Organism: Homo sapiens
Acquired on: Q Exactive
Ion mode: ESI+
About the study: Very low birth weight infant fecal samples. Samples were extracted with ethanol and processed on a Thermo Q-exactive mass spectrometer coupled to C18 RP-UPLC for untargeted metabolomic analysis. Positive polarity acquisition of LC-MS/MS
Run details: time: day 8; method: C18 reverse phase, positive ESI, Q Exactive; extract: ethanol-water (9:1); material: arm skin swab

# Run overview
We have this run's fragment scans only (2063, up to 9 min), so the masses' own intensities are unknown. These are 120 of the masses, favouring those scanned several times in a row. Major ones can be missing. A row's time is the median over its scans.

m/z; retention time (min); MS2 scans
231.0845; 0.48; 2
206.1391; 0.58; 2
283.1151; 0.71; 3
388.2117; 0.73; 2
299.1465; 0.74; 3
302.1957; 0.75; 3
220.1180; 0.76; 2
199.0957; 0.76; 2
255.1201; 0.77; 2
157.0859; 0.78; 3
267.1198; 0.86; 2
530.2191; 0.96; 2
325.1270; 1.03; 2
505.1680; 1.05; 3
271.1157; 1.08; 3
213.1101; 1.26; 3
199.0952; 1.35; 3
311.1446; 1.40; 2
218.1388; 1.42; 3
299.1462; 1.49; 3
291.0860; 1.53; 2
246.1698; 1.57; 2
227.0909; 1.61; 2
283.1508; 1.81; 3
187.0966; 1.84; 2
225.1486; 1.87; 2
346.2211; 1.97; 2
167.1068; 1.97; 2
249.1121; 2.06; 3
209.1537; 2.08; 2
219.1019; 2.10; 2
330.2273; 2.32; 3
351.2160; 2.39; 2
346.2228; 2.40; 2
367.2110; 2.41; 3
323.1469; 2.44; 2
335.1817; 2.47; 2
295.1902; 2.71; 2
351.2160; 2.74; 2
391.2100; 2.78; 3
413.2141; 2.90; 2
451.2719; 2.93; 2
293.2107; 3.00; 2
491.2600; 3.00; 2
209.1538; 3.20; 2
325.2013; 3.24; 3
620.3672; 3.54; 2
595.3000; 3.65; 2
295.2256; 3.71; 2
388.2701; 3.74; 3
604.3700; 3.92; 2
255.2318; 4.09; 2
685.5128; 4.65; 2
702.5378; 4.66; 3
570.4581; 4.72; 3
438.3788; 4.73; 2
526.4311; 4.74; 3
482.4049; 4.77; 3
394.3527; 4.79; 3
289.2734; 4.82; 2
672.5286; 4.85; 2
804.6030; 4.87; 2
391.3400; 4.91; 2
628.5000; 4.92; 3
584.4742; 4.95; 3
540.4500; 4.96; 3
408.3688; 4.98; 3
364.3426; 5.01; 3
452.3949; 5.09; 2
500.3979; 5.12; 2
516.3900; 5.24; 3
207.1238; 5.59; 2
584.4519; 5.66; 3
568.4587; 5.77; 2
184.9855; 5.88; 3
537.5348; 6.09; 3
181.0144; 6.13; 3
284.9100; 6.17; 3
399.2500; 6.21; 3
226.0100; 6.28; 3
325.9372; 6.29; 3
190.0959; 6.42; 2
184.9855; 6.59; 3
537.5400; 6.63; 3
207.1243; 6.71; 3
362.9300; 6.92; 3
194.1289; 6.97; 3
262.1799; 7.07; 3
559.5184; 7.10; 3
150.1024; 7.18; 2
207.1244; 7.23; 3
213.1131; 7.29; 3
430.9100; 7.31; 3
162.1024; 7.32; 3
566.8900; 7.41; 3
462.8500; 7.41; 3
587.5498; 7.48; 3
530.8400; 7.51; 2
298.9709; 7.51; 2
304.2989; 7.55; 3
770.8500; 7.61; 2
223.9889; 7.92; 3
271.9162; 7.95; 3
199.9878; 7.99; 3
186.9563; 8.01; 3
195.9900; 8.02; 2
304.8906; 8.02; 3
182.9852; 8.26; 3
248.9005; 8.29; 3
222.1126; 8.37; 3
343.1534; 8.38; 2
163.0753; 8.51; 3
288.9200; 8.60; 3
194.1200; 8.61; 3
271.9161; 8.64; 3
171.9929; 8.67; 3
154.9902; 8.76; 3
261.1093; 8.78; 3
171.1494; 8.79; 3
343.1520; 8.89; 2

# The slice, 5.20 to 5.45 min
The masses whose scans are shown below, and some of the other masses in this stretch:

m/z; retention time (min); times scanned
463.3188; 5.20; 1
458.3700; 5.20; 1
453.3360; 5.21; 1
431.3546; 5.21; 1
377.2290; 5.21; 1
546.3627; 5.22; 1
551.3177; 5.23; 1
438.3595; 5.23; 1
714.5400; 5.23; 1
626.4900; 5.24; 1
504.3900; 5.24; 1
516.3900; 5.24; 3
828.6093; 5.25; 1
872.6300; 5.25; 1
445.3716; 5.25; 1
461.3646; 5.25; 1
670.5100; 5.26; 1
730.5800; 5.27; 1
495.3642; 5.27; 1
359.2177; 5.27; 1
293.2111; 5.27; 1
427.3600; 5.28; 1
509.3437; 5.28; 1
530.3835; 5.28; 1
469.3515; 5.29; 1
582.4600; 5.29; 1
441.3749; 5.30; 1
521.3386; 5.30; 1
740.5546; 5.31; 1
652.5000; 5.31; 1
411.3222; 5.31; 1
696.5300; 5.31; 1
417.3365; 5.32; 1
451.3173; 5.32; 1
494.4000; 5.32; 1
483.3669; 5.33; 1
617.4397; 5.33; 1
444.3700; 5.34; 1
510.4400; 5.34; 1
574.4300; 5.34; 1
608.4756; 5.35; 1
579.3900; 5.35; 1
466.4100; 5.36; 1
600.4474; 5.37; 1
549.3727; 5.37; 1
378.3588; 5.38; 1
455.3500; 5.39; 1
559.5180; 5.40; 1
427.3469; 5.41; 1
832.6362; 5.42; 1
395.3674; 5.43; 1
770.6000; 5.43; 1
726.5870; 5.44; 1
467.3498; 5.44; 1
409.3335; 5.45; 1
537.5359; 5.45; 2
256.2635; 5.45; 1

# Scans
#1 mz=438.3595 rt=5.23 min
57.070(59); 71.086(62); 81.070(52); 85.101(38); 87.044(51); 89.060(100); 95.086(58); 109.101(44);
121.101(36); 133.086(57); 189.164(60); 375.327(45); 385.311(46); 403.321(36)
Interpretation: C26H48NO4+; most likely C26H44O4 as [M+NH4]+. No structure assigned. A better scan would help confirm this.
Fragment ions: 403.321 C26H43O3+ (loss of H2O + NH3); 385.311 C26H41O2+ (loss of 2 H2O + NH3); 375.327 C25H43O2+ (loss of CH5NO2); 189.164 C14H21+; 109.101 C8H13+; 95.086 C7H11+; 87.044 C4H7O2+; 85.101 C6H13+; 81.070 C6H9+; 71.086 C5H11+; 57.070 C4H9+

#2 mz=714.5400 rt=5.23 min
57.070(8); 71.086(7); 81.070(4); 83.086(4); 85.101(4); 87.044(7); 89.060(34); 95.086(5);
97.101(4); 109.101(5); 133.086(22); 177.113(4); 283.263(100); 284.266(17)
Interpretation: Tentatively CCCCCCCCCCCCCCCC(=O)OCCOCCOCCOCCOCCOCCOCCOCCOCCOCCO or a related isomer (C36H72O12, [M+NH4]+).
Fragment ions: 283.263 C18H35O2+; 177.113 C8H17O4+; 133.086 C6H13O3+; 109.101 C8H13+; 97.101 C7H13+; 95.086 C7H11+; 89.060 C4H9O2+; 87.044 C4H7O2+; 85.101 C6H13+; 83.086 C6H11+; 81.070 C6H9+; 71.086 C5H11+; 57.070 C4H9+

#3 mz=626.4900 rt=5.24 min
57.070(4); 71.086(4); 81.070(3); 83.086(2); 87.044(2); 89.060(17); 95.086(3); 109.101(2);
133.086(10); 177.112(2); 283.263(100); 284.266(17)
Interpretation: By mass alone: 89.060 C4H9O2+. Candidate ion formulas, none certain: C36H69NO5P+, score 0.10. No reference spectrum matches.

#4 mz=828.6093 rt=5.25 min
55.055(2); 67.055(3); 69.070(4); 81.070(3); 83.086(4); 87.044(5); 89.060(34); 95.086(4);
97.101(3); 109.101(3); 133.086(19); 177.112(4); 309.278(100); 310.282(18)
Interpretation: Tentatively CCCCCCCCC=CCCCCCCCC(=O)OCCOCCOCCOCCOCCOCCOCCOCCOCCOCCOCCOCCO or a related isomer (C42H82O14, [M+NH4]+).
Fragment ions: 309.278 C20H37O2+; 133.086 C6H13O3+; 95.086 C7H11+; 89.060 C4H9O2+; 87.044 C4H7O2+; 69.070 C5H9+

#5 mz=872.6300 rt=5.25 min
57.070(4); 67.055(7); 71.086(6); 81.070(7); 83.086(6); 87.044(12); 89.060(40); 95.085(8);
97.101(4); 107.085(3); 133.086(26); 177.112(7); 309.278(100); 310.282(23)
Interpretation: C44H90NO15+; most likely C44H86O15 as [M+NH4]+. No structure assigned.
Ranked candidates for C44H86O15 [M+NH4]+: CCCCCCCCC=CCCCCCCCC(=O)OCCOCCOCCOCCOCCOCCOCCOCCOCCOCCOCCOCCOCCO (in silico), p=0.20; other, p=0.80
Fragment ions: 309.278 C20H37O2+; 177.112 C8H17O4+; 133.086 C6H13O3+; 95.085 C7H11+; 89.060 C4H9O2+; 87.044 C4H7O2+; 83.086 C6H11+; 81.070 C6H9+; 71.086 C5H11+; 67.055 C5H7+

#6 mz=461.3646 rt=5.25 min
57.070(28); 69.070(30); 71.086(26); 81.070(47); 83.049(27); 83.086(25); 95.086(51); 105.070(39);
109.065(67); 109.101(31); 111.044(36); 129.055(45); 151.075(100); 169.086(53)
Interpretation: Tentative composition C29H49O4+. A better scan would help confirm this.
Fragment ions: 169.086 C9H13O3+; 151.075 C9H11O2+; 129.055 C6H9O3+; 111.044 C6H7O2+; 109.101 C8H13+; 109.065 C7H9O+; 105.070 C8H9+; 95.086 C7H11+; 83.086 C6H11+; 83.049 C5H7O+; 81.070 C6H9+; 71.086 C5H11+; 69.070 C5H9+; 57.070 C4H9+

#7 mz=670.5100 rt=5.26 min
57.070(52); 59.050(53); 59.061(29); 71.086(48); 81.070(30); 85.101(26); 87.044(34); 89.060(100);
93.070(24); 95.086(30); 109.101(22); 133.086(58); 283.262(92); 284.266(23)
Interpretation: Tentatively CCCCCCCCCCCCCCCC(=O)OCCOCCOCCOCCOCCOCCOCCOCCOCCO or a related isomer (C34H68O11, [M+NH4]+). A better scan would help confirm this.
Ranked candidates for C34H68O11 [M+NH4]+: CCCCCCCCCCCCCCCC(=O)OCCOCCOCCOCCOCCOCCOCCOCCOCCO, p=0.31; other, p=0.69
Fragment ions: 283.262 C18H35O2+; 133.086 C6H13O3+; 109.101 C8H13+; 95.086 C7H11+; 93.070 C7H9+; 89.060 C4H9O2+; 87.044 C4H7O2+; 85.101 C6H13+; 81.070 C6H9+; 71.086 C5H11+; 59.050 C3H7O+; 57.070 C4H9+

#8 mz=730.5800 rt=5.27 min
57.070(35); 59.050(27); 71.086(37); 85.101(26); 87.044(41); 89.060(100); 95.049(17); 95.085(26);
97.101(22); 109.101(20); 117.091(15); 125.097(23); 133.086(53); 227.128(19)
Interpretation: By mass alone: 109.101 C8H13+, 97.101 C7H13+, 95.085 C7H11+, 89.060 C4H9O2+, 87.044 C4H7O2+, 85.101 C6H13+, 71.086 C5H11+, 59.050 C3H7O+, 57.070 C4H9+. Candidate ion formulas, none certain: C41H80NO9+, score 0.30. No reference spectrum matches.

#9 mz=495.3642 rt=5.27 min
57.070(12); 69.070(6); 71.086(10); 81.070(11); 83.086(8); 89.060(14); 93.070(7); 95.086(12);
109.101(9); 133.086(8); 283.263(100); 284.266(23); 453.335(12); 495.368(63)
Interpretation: Tentative composition C27H52NaO6+.
Fragment ions: 495.368 C27H52NaO6+ precursor; 283.263 C18H35O2+; 109.101 C8H13+; 95.086 C7H11+; 93.070 C7H9+; 83.086 C6H11+; 81.070 C6H9+; 71.086 C5H11+; 69.070 C5H9+; 57.070 C4H9+

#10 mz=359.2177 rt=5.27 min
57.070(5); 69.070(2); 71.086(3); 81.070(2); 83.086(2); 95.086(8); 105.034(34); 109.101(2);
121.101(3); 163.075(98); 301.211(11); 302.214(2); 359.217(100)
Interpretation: Tentative composition C17H31N2O6+. This spectrum alone may not be enough to confirm it.
Fragment ions: 359.217 C17H31N2O6+ precursor; 301.211 C15H29N2O4+ (loss of C2H2O2); 163.075 C10H11O2+; 105.034 C7H5O+; 95.086 C7H11+; 57.070 C4H9+

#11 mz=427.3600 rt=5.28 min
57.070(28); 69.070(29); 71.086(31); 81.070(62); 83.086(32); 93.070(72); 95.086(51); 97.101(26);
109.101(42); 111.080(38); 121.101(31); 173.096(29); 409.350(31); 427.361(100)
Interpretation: Neutral losses: H2O to 409.350. Candidate ion formulas, none certain: C29H47O2+, score 0.66. Assuming C29H47O2+: peaks explained: 173.096 C12H13O+, 111.080 C7H11O+, 109.101 C8H13+, 97.101 C7H13+, 95.086 C7H11+, 93.070 C7H9+, 83.086 C6H11+, 81.070 C6H9+, 71.086 C5H11+, 69.070 C5H9+, 57.070 C4H9+. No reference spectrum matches.

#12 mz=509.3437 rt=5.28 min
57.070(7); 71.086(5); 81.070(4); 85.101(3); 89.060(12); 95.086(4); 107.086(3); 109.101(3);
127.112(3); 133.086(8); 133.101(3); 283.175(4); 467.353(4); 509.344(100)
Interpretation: Tentative composition C27H50NaO7+.
Fragment ions: 509.344 C27H50NaO7+ precursor; 283.175 C12H27O7+; 133.101 C10H13+; 127.112 C8H15O+; 109.101 C8H13+; 107.086 C8H11+; 95.086 C7H11+; 85.101 C6H13+; 81.070 C6H9+; 71.086 C5H11+; 57.070 C4H9+

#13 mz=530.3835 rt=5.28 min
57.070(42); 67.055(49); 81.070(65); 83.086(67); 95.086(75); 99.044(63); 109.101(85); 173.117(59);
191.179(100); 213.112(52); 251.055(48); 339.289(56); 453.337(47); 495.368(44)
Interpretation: Tentative composition C32H52NO5+.
Fragment ions: 495.368 C32H49NO3+•; 453.337 C30H45O3+ (loss of C2H7NO2); 339.289 C21H39O3+; 213.112 C11H17O4+; 191.179 C14H23+; 173.117 C9H17O3+; 109.101 C8H13+; 99.044 C5H7O2+; 95.086 C7H11+; 83.086 C6H11+; 81.070 C6H9+; 67.055 C5H7+; 57.070 C4H9+

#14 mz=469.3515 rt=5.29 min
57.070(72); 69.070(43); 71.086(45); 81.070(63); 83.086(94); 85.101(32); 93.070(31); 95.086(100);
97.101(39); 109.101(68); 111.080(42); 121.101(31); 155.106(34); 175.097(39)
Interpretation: Tentative composition C27H49O6+. A better scan would help confirm this.
Fragment ions: 175.097 C8H15O4+; 155.106 C9H15O2+; 111.080 C7H11O+; 109.101 C8H13+; 97.101 C7H13+; 95.086 C7H11+; 93.070 C7H9+; 85.101 C6H13+; 83.086 C6H11+; 81.070 C6H9+; 71.086 C5H11+; 69.070 C5H9+; 57.070 C4H9+

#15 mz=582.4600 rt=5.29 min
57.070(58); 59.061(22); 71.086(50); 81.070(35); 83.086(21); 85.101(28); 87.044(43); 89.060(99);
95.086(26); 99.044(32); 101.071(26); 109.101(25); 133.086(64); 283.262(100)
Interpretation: Tentatively CCCCCCCCCCCCCCCC(=O)OCCOCCOCCOCCOCCOCCOCCO or a related isomer (C30H60O9, [M+NH4]+). Class: Fatty Acyls. A better scan would help confirm this.
Fragment ions: 283.262 C18H35O2+; 133.086 C6H13O3+; 109.101 C8H13+; 99.044 C5H7O2+; 95.086 C7H11+; 89.060 C4H9O2+; 87.044 C4H7O2+; 85.101 C6H13+; 83.086 C6H11+; 81.070 C6H9+; 71.086 C5H11+; 57.070 C4H9+

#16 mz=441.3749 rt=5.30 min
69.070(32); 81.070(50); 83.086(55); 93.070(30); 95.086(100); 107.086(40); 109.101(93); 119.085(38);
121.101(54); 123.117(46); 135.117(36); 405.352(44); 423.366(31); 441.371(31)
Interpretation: Tentative composition C30H49O2+. A better scan would help confirm this.
Fragment ions: 441.371 C30H49O2+ precursor; 405.352 C30H45+ (loss of 2 H2O); 135.117 C10H15+; 123.117 C9H15+; 119.085 C9H11+; 109.101 C8H13+; 107.086 C8H11+; 95.086 C7H11+; 93.070 C7H9+; 83.086 C6H11+; 81.070 C6H9+; 69.070 C5H9+

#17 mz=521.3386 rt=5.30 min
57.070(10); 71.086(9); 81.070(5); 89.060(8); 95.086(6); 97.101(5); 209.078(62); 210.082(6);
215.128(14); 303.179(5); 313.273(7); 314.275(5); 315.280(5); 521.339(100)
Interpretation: By mass alone: 97.101 C7H13+, 95.086 C7H11+, 89.060 C4H9O2+, 81.070 C6H9+, 71.086 C5H11+, 57.070 C4H9+. No confident formula. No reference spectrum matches.

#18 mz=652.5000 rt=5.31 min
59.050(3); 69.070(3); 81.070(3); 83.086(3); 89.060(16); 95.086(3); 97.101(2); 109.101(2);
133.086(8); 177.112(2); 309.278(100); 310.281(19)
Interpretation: Tentatively CCCCCCCCC=CCCCCCCCC(=O)OCCOCCOCCOCCOCCOCCOCCOCCO or a related isomer (C34H66O10, [M+NH4]+). Class: Fatty Acyls.
Fragment ions: 309.278 C20H37O2+

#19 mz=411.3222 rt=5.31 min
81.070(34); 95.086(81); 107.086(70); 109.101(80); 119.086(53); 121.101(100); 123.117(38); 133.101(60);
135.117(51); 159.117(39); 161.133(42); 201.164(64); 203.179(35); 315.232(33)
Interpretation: By mass alone: 161.133 C12H17+, 159.117 C12H15+, 135.117 C10H15+, 133.101 C10H13+, 123.117 C9H15+, 119.086 C9H11+, 109.101 C8H13+, 107.086 C8H11+, 95.086 C7H11+, 81.070 C6H9+. Candidate ion formulas, none certain: C26H44NaO2+, score 0.13. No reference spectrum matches.

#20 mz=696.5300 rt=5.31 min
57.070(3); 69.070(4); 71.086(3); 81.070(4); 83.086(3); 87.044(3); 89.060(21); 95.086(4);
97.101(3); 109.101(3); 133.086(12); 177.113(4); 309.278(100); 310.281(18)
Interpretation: Tentatively CCCCCCCCC=CCCCCCCCC(=O)OCCOCCOCCOCCOCCOCCOCCOCCOCCO or a related isomer (C36H70O11, [M+NH4]+). Class: Fatty Acyls.
Fragment ions: 309.278 C20H37O2+; 177.113 C8H17O4+; 133.086 C6H13O3+; 89.060 C4H9O2+; 81.070 C6H9+

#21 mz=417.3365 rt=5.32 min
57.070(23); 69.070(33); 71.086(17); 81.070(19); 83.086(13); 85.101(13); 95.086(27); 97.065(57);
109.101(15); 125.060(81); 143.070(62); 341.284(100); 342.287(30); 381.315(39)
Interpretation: C27H45O3+; most likely C27H44O3 as [M+H]+. No structure assigned.
Ranked candidates for C27H44O3 [M+H]+: Calcitriol, C=C1C(=CC=C2CCCC3(C)C2CCC3C(C)CCCC(C)(C)O)CC(O)CC1O, p=0.11; Paricalcitol, CC(C=CC(C)C(C)(C)O)C1CCC2C(=CC=C3CC(O)CC(O)C3)CCCC21C, p=0.05; C=C1CCC(O)C(O)C1=CC=C1CCCC2(C)C1CCC2C(C)CCCC(C)(C)O, p=0.04; Secalciferol, C=C1CCC(O)CC1=CC=C1CCCC2(C)C1CCC2C(C)CCC(O)C(C)(C)O, p=0.03; other, p=0.77
Fragment ions: 381.315 C27H41O+ (loss of 2 H2O); 341.284 C24H37O+ (loss of C3H8O2); 143.070 C7H11O3+; 125.060 C7H9O2+; 109.101 C8H13+; 97.065 C6H9O+; 95.086 C7H11+; 85.101 C6H13+; 83.086 C6H11+; 81.070 C6H9+; 71.086 C5H11+; 69.070 C5H9+; 57.070 C4H9+

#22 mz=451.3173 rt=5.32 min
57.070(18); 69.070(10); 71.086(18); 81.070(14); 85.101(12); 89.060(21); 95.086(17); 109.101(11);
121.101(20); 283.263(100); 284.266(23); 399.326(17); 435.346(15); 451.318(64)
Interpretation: By mass alone: 109.101 C8H13+, 95.086 C7H11+, 89.060 C4H9O2+, 85.101 C6H13+, 81.070 C6H9+, 71.086 C5H11+, 69.070 C5H9+, 57.070 C4H9+. Candidate ion formulas, none certain: C25H43N2O5+, score 0.22; C23H48O6P+, score 0.19. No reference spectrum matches.

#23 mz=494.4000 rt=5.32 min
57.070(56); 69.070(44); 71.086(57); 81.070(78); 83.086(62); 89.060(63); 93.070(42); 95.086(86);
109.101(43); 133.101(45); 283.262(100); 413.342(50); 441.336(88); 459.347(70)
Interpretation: By mass alone: 133.101 C10H13+, 109.101 C8H13+, 95.086 C7H11+, 93.070 C7H9+, 89.060 C4H9O2+, 83.086 C6H11+, 81.070 C6H9+, 71.086 C5H11+, 69.070 C5H9+, 57.070 C4H9+. No confident formula. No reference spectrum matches.

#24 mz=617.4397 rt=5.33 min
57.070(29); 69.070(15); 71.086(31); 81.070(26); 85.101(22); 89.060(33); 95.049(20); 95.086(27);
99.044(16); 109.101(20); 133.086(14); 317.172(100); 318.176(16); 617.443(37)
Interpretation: By mass alone: 109.101 C8H13+, 95.086 C7H11+, 89.060 C4H9O2+, 85.101 C6H13+, 81.070 C6H9+, 71.086 C5H11+, 69.070 C5H9+, 57.070 C4H9+. Candidate ion formulas, none certain: C35H62NaO7+, score 0.09. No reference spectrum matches.

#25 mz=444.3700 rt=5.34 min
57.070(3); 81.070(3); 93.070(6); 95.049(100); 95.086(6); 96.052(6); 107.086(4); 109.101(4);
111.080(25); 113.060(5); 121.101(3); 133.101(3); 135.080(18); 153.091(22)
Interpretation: Tentative composition C25H50NO5+.
Fragment ions: 153.091 C9H13O2+; 135.080 C9H11O+; 113.060 C6H9O2+; 111.080 C7H11O+; 109.101 C8H13+; 95.086 C7H11+; 95.049 C6H7O+; 93.070 C7H9+

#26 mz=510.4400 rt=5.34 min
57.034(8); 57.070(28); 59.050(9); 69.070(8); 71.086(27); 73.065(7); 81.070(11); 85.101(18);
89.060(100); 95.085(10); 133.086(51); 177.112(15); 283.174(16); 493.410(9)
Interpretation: Tentatively CCCCCCCCCCCCCCCOCCOCCOCCOCCOCCOCCO or a related isomer (C27H56O7, [M+NH4]+).
Fragment ions: 493.410 C27H57O7+ (loss of NH3); 283.174 C12H27O7+; 95.085 C7H11+; 85.101 C6H13+; 81.070 C6H9+; 73.065 C4H9O+; 71.086 C5H11+; 69.070 C5H9+; 59.050 C3H7O+; 57.070 C4H9+; 57.034 C3H5O+

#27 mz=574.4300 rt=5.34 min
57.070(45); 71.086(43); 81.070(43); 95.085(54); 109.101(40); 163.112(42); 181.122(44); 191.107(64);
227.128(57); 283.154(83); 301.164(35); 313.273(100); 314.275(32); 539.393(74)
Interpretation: Tentative composition C31H60NO8+.
Fragment ions: 539.393 C31H55O7+ (loss of H2O + NH3); 313.273 C19H37O3+; 301.164 C15H25O6+; 283.154 C15H23O5+; 227.128 C12H19O4+; 191.107 C12H15O2+; 181.122 C11H17O2+; 163.112 C11H15O+; 109.101 C8H13+; 95.085 C7H11+; 81.070 C6H9+; 71.086 C5H11+; 57.070 C4H9+

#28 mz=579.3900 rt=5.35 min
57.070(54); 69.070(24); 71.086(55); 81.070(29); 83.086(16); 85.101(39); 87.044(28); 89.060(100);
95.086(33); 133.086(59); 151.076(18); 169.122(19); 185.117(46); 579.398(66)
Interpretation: By mass alone: 95.086 C7H11+, 89.060 C4H9O2+, 87.044 C4H7O2+, 85.101 C6H13+, 83.086 C6H11+, 81.070 C6H9+, 71.086 C5H11+, 69.070 C5H9+, 57.070 C4H9+. Candidate ion formulas, none certain: C33H55O8+, score 0.49. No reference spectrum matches.

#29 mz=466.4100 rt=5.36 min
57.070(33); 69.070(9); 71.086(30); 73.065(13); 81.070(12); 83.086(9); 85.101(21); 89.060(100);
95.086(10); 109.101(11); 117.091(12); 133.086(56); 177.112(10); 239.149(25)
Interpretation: Tentatively CCCCCCCCCCCCCCCOCCOCCOCCOCCOCCO or a related isomer (C25H52O6, [M+NH4]+). Class: Organooxygen compounds.
Fragment ions: 239.149 C10H23O6+; 117.091 C6H13O2+; 109.101 C8H13+; 95.086 C7H11+; 85.101 C6H13+; 83.086 C6H11+; 81.070 C6H9+; 73.065 C4H9O+; 71.086 C5H11+; 69.070 C5H9+; 57.070 C4H9+

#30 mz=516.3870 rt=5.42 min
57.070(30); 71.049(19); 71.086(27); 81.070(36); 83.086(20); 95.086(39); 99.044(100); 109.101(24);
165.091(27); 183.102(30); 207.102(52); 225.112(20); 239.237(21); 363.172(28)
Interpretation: C28H54NO7+; most likely C28H50O7 as [M+NH4]+. No structure assigned.
Fragment ions: 239.237 C16H31O+; 225.112 C12H17O4+; 207.102 C12H15O3+; 183.102 C10H15O3+; 165.091 C10H13O2+; 109.101 C8H13+; 99.044 C5H7O2+; 95.086 C7H11+; 83.086 C6H11+; 81.070 C6H9+; 71.086 C5H11+; 71.049 C4H7O+; 57.070 C4H9+

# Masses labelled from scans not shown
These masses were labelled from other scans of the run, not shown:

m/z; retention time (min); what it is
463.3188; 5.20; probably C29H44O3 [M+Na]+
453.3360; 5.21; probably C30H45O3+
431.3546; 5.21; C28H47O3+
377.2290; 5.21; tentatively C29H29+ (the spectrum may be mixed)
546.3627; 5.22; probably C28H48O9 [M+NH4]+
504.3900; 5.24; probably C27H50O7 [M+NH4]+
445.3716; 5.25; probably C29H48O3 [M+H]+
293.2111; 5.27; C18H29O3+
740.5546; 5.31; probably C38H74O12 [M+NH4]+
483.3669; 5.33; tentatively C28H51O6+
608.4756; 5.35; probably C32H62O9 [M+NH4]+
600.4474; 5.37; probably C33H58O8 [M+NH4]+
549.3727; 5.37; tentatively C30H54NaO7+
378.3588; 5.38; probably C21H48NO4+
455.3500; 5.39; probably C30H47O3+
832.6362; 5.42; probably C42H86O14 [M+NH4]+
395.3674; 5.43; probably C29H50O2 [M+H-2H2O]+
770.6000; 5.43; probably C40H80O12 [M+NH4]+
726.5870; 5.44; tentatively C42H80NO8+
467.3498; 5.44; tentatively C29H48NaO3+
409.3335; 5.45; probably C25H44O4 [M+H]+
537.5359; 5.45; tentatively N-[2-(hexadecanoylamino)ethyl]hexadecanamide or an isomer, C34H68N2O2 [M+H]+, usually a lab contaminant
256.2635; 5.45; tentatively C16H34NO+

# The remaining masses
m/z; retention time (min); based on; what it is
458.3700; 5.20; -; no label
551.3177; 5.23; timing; probably [M+Na]+ of the molecule that gives 546.3627 (C28H48O9)
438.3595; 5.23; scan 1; probably C26H44O4 [M+NH4]+
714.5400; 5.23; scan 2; tentatively CCCCCCCCCCCCCCCC(=O)OCCOCCOCCOCCOCCOCCOCCOCCOCCOCCO or an isomer, C36H72O12 [M+NH4]+, usually a lab contaminant
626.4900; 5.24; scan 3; no label
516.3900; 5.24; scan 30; probably C28H50O7 [M+NH4]+
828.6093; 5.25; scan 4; tentatively CCCCCCCCC=CCCCCCCCC(=O)OCCOCCOCCOCCOCCOCCOCCOCCOCCOCCOCCOCCO or an isomer, C42H82O14 [M+NH4]+, usually a lab contaminant
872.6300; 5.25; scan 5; probably C44H86O15 [M+NH4]+
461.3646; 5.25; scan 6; tentatively C29H49O4+
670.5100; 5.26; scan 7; tentatively CCCCCCCCCCCCCCCC(=O)OCCOCCOCCOCCOCCOCCOCCOCCOCCO or an isomer, C34H68O11 [M+NH4]+, usually a lab contaminant
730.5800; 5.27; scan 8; no label
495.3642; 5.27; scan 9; tentatively C27H52NaO6+
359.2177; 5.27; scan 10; tentatively C17H31N2O6+
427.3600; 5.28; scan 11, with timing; probably [M+H-H2O]+ of the molecule that gives 445.3716 (C29H48O3)
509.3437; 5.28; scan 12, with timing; probably [M+Na]+ of the molecule that gives 504.3900 (C27H50O7)
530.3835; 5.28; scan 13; tentatively C32H52NO5+
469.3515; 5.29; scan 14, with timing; probably [M+H-H2O]+ of the molecule that gives 504.3900 (C27H50O7)
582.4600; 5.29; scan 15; tentatively CCCCCCCCCCCCCCCC(=O)OCCOCCOCCOCCOCCOCCOCCO or an isomer, C30H60O9 [M+NH4]+, usually a lab contaminant
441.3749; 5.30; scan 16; tentatively C30H49O2+
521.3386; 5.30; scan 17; no label
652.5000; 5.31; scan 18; tentatively CCCCCCCCC=CCCCCCCCC(=O)OCCOCCOCCOCCOCCOCCOCCOCCO or an isomer, C34H66O10 [M+NH4]+, usually a lab contaminant
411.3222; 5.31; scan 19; no label
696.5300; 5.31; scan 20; tentatively CCCCCCCCC=CCCCCCCCC(=O)OCCOCCOCCOCCOCCOCCOCCOCCOCCO or an isomer, C36H70O11 [M+NH4]+, usually a lab contaminant
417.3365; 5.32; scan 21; probably C27H44O3 [M+H]+
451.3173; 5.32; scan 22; no label
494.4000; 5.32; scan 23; no label
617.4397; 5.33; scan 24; no label
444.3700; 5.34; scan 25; tentatively C25H50NO5+
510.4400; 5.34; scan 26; tentatively CCCCCCCCCCCCCCCOCCOCCOCCOCCOCCOCCO or an isomer, C27H56O7 [M+NH4]+, usually a lab contaminant
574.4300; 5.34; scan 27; tentatively C31H60NO8+
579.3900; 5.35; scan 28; no label
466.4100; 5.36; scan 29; tentatively CCCCCCCCCCCCCCCOCCOCCOCCOCCOCCO or an isomer, C25H52O6 [M+NH4]+, usually a lab contaminant
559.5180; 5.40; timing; probably [M+Na]+ of the molecule that gives 537.5359 (tentatively N-[2-(hexadecanoylamino)ethyl]hexadecanamide or an isomer), usually a lab contaminant
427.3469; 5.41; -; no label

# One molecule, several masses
- At 5.22 min, 2 masses probably come from one molecule, C28H48O9: 546.3627 [M+NH4]+ and 551.3177 [M+Na]+.
- At 5.24 min, 3 masses probably come from one molecule, C27H50O7: 504.3900 [M+NH4]+, 509.3437 [M+Na]+ and 469.3515 [M+H-H2O]+.
- At 5.25 min, 2 masses probably come from one molecule, C29H48O3: 445.3716 [M+H]+ and 427.3600 [M+H-H2O]+.
- At 5.45 min, 2 masses probably come from one molecule, tentatively N-[2-(hexadecanoylamino)ethyl]hexadecanamide or an isomer (C34H68N2O2), usually a lab contaminant: 537.5359 [M+H]+ and 559.5180 [M+Na]+.